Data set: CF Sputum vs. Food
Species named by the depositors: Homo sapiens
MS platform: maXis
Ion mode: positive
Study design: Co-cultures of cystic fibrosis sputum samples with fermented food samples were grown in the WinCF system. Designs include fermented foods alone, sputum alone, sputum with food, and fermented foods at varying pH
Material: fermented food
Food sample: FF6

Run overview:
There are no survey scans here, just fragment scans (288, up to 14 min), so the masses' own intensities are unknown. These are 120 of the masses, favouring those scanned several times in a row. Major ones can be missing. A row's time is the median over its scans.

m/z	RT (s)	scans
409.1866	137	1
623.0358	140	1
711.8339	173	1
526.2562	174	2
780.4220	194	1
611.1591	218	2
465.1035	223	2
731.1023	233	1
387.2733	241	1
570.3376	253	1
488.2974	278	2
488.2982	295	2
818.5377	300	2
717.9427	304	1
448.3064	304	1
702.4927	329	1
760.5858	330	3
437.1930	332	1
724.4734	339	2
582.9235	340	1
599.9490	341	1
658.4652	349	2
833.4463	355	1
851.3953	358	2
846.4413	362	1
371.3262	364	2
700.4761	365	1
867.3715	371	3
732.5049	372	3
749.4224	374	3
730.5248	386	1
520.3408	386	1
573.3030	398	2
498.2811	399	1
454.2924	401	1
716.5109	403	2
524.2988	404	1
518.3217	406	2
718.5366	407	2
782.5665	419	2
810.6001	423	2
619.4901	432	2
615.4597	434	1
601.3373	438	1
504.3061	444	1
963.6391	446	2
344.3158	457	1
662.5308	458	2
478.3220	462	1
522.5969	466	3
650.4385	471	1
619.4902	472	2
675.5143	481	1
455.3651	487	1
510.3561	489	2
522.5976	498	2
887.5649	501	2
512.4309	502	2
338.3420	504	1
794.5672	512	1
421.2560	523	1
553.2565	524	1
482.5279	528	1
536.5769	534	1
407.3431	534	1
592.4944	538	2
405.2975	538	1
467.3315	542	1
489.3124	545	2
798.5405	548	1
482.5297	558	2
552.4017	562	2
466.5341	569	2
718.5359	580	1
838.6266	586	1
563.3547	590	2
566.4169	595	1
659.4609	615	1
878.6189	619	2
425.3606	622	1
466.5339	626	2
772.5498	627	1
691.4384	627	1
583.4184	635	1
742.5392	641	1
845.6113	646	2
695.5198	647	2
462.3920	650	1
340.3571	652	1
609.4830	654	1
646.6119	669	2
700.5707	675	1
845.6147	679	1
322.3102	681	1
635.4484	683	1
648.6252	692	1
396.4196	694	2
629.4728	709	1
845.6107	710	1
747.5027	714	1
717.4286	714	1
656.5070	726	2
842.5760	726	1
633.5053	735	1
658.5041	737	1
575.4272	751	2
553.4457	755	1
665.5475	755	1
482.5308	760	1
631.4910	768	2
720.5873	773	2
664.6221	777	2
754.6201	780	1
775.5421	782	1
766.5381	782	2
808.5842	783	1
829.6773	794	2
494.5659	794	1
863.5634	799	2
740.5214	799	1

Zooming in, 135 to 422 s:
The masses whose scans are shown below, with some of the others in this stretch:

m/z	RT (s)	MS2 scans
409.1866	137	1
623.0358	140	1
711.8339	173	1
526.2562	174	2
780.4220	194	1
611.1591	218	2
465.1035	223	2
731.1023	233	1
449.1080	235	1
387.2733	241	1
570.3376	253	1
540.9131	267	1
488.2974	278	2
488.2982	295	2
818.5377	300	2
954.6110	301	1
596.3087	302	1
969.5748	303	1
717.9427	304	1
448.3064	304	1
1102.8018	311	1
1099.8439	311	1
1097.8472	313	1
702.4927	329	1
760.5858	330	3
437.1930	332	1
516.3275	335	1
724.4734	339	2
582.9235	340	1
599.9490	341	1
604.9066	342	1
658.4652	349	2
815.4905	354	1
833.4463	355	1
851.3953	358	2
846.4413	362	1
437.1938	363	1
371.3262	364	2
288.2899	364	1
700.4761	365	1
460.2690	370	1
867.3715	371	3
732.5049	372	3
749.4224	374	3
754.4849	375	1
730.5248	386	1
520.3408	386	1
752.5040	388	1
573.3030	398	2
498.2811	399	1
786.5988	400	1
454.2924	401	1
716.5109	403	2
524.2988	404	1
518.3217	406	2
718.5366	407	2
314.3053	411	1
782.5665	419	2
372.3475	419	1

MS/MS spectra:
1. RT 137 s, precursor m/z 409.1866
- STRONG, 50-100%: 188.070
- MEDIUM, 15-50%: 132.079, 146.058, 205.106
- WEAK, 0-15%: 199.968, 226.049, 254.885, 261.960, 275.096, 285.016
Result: Ion C22H25N4O4+, likely [M+H]+ of C22H24N4O4; structure open. A better scan would help confirm this. (p = 0.85).
Assigned peaks: 188.070 C11H10NO2+

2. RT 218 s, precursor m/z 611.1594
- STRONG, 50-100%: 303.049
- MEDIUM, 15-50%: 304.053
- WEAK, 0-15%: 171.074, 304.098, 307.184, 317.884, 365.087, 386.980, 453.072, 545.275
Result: Ion formula C27H31O16+; adduct and structure open. A better scan would help confirm this. (p = 0.90).
Assigned peaks: 303.049 C15H11O7+; 365.087 C17H17O9+

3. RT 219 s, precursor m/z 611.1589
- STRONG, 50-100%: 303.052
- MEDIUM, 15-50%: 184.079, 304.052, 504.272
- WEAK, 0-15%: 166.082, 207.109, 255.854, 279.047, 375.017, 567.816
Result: Best ion formula, uncertain: C27H31O16+. A better scan would help confirm this. Some main peaks are unassigned, so the spectrum may be mixed.

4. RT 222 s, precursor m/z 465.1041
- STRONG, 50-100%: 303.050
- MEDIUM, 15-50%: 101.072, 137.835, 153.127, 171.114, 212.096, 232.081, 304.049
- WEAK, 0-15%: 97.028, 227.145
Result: Best ion formula, uncertain: C21H21O12+. A better scan would help confirm this. Some main peaks are unassigned, so the spectrum may be mixed.

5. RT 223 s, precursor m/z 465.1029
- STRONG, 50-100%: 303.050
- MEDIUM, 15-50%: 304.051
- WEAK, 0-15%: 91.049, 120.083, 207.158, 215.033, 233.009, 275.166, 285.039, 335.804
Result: Losses from the precursor: C6H10O5 to 303.050, C6H12O6 to 285.039.

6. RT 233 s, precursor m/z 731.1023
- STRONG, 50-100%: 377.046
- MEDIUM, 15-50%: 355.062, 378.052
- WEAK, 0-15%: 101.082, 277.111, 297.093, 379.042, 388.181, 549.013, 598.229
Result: Low-mass fragments fit 101.082 C3H9N4+.

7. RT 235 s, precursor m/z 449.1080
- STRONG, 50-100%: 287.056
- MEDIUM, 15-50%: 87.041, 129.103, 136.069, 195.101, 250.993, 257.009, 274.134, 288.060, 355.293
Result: Losses from the precursor: C6H10O5 to 287.056. Low-mass fragments fit 129.103 C6H13N2O+.

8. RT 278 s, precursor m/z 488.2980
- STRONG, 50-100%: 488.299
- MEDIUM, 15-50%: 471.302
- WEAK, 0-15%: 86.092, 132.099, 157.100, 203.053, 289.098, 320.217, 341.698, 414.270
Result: Best ion formula, uncertain: C26H43NNaO6+.

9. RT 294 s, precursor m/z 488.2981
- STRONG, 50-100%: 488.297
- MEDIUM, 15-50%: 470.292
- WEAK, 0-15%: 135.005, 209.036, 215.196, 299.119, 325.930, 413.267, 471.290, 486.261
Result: Best ion formula, uncertain: C26H43NNaO6+.

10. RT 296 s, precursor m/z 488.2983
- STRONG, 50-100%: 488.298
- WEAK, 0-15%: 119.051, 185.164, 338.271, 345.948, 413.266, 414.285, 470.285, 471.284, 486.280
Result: Best ion formula, uncertain: C26H43NNaO6+.

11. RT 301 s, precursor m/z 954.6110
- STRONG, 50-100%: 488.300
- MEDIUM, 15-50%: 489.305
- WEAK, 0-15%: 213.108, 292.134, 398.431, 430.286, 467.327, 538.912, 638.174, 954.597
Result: Best ion formula, uncertain: C52H86N2NaO12+. The selected precursor is its M+1 isotope peak. (p = 0.84)

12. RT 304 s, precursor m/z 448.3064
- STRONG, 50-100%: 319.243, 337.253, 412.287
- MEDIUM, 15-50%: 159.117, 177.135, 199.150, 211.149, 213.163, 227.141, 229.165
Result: Ion formula C26H42NO5+; adduct and structure open.

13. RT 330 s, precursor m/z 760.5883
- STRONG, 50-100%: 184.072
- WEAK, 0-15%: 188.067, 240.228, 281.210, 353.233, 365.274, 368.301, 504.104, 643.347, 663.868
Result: Ion formula C42H83NO8P+; adduct and structure open. A better scan would help confirm this.

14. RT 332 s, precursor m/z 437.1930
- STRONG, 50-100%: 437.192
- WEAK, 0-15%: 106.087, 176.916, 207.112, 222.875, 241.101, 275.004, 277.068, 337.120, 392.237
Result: Best ion formula, uncertain: C24H30NaO6+.

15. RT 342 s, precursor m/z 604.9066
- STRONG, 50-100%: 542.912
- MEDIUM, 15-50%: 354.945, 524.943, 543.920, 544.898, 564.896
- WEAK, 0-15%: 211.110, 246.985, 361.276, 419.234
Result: Losses from the precursor: HPO3 to 524.943.

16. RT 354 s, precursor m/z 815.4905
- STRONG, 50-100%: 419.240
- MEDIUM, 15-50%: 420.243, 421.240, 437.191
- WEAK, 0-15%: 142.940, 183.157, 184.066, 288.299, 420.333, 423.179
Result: Best ion formula, uncertain: C44H72NaO12+. (p = 0.85).
Assigned peaks: 419.240 C22H36NaO6+; 421.240 C18H38NaO9+

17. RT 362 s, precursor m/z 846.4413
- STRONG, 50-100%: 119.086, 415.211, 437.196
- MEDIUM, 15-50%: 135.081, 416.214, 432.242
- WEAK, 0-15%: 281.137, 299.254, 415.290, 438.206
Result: Low-mass fragments fit 119.086 C9H11+.

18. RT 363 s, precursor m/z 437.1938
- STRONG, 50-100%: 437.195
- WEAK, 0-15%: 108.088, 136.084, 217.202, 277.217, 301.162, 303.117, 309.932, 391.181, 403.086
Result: Best ion formula, uncertain: C24H30NaO6+. A better scan would help confirm this.

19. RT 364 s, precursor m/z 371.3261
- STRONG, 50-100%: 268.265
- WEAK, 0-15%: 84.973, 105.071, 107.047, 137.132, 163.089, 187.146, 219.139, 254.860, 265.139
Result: Best ion formula, uncertain: C21H43N2O3+. (p = 0.54).
Assigned peaks: 105.071 C8H9+; 137.132 C10H17+; 268.265 C17H34NO+

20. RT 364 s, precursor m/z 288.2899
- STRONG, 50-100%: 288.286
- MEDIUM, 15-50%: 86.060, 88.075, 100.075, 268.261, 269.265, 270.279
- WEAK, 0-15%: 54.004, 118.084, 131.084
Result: Losses from the precursor: H2O to 270.279. Low-mass fragments fit 88.075 C4H10NO+, 86.060 C4H8NO+.

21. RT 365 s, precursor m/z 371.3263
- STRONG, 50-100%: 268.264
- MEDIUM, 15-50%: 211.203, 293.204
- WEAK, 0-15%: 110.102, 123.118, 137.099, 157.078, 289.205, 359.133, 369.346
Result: Ion formula C21H43N2O3+; adduct and structure open. Some main peaks are unassigned, so the spectrum may be mixed.

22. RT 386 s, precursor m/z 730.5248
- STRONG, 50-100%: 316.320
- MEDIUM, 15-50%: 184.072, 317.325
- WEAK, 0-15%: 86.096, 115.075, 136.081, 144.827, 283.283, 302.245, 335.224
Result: Low-mass fragments fit 86.096 C5H12N+.

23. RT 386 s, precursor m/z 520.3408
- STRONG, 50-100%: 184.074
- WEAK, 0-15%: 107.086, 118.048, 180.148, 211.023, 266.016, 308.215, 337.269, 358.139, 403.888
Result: Ion C26H51NO7P+, likely [M+H]+ of C26H50NO7P; structure open. (p = 0.77). Likely class: Glycerophospholipids.
Assigned peaks: 107.086 C8H11+

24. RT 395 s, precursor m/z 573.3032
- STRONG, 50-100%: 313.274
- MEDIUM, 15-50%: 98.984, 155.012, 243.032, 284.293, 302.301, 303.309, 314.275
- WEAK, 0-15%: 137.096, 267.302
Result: Tentatively the lipid LPI 16:0 (C25H49O12P, [M+H]+).

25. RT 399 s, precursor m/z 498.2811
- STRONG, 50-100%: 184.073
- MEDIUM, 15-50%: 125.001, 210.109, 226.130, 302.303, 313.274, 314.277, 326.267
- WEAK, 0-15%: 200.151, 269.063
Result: Best ion formula, uncertain: C22H45NO9P+. A better scan would help confirm this. (p = 0.78).
Assigned peaks: 226.130 C8H20NO6+; 313.274 C19H37O3+

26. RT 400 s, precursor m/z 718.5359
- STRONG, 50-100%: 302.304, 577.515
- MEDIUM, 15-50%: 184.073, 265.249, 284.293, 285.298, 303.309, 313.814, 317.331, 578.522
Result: Best ion formula, uncertain: C39H77NO8P+.

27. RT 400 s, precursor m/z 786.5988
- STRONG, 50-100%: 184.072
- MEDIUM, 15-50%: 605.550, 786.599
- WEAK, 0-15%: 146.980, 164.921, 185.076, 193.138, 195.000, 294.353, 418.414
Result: Best ion formula, uncertain: C44H85NO8P+.

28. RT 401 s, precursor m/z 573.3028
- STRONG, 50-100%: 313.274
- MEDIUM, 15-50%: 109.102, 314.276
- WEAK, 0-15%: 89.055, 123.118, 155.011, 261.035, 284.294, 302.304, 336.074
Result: Tentatively the lipid LPI 16:0 (C25H49O12P, [M+H]+). A better scan would help confirm this. (p = 0.67).
Assigned peaks: 109.102 C8H13+; 123.118 C9H15+; 155.011 C3H8O5P+; 313.274 C19H37O3+

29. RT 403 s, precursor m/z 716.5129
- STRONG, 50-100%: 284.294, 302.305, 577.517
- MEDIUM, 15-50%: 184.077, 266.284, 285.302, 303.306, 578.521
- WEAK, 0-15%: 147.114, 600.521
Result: Not annotated.

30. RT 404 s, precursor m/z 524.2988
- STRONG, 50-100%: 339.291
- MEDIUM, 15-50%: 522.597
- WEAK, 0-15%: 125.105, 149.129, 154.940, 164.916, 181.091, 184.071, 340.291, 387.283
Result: Tentatively the lipid LPS 18:1 (C24H46NO9P, [M+H]+).

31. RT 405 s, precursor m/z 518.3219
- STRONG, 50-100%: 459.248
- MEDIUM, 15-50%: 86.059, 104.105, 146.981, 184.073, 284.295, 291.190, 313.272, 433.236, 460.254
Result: Ion C24H50NNaO7P+, likely [M+Na]+ of C24H50NO7P; structure open.

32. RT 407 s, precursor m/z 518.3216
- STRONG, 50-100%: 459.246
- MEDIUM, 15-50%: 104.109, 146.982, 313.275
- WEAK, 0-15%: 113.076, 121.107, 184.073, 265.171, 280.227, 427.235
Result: Best ion formula, uncertain: C24H50NNaO7P+.

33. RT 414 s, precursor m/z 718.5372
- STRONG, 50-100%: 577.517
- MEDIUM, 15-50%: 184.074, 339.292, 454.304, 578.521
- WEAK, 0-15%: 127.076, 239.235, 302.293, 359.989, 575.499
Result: Ion formula C39H77NO8P+; adduct and structure open.

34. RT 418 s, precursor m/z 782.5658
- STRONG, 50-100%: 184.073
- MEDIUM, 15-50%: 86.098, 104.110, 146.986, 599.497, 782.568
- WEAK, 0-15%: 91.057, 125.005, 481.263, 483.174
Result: Best ion formula, uncertain: C42H82NNaO8P+.

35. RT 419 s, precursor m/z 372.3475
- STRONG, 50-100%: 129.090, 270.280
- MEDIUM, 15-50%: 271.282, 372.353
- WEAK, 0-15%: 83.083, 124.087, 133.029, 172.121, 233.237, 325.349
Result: Ion formula C22H46NO3+; adduct and structure open.

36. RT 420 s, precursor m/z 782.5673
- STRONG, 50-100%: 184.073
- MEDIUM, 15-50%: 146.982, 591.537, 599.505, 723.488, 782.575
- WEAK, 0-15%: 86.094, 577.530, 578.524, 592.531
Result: Ion C44H81NO8P+, likely [M+H]+ of C44H80NO8P; structure open. (p = 0.71). Likely class: Glycerophospholipids.
Assigned peaks: 577.530 C34H74O4P+; 591.537 C38H71O4+; 592.531 C37H70NO4+; 599.505 C39H67O4+; 782.575 C44H81NO8P+ (precursor)

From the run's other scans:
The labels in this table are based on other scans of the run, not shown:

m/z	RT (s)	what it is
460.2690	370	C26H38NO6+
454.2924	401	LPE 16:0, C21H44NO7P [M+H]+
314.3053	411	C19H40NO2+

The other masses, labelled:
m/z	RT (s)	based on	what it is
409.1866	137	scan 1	probably C22H24N4O4 [M+H]+
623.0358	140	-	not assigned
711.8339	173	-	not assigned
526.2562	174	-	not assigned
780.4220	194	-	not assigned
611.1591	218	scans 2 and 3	probably C27H31O16+
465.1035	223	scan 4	tentatively C21H21O12+ (the spectrum may be mixed)
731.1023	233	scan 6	not assigned
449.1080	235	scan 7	not assigned
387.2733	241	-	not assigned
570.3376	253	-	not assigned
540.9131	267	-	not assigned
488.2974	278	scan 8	tentatively C26H43NNaO6+
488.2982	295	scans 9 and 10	tentatively C26H43NNaO6+
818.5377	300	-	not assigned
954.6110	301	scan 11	perhaps an isotope peak of C52H86N2NaO12+
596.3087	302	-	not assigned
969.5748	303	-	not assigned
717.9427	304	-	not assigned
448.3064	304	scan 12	probably C26H42NO5+
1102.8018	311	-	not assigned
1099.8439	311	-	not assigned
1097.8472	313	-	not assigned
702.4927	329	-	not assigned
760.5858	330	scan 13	probably C42H83NO8P+
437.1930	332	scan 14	tentatively C24H30NaO6+
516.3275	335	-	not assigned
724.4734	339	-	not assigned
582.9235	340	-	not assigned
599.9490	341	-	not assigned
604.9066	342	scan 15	not assigned
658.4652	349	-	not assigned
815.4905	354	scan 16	tentatively C44H72NaO12+
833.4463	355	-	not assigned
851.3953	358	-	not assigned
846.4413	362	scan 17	not assigned
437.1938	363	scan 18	tentatively C24H30NaO6+
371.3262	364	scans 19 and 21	tentatively C21H43N2O3+
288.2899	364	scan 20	not assigned
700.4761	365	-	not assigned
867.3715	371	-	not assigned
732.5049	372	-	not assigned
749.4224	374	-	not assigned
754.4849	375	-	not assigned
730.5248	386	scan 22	not assigned
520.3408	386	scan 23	probably C26H50NO7P [M+H]+
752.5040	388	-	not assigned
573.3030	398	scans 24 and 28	tentatively LPI 16:0, C25H49O12P [M+H]+
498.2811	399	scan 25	tentatively C22H45NO9P+
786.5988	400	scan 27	tentatively C44H85NO8P+
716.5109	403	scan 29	not assigned
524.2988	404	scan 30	tentatively LPS 18:1, C24H46NO9P [M+H]+
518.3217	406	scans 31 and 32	probably C24H50NO7P [M+Na]+
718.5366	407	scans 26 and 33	tentatively C39H77NO8P+
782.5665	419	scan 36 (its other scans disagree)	probably C44H80NO8P [M+H]+
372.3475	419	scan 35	probably C22H46NO3+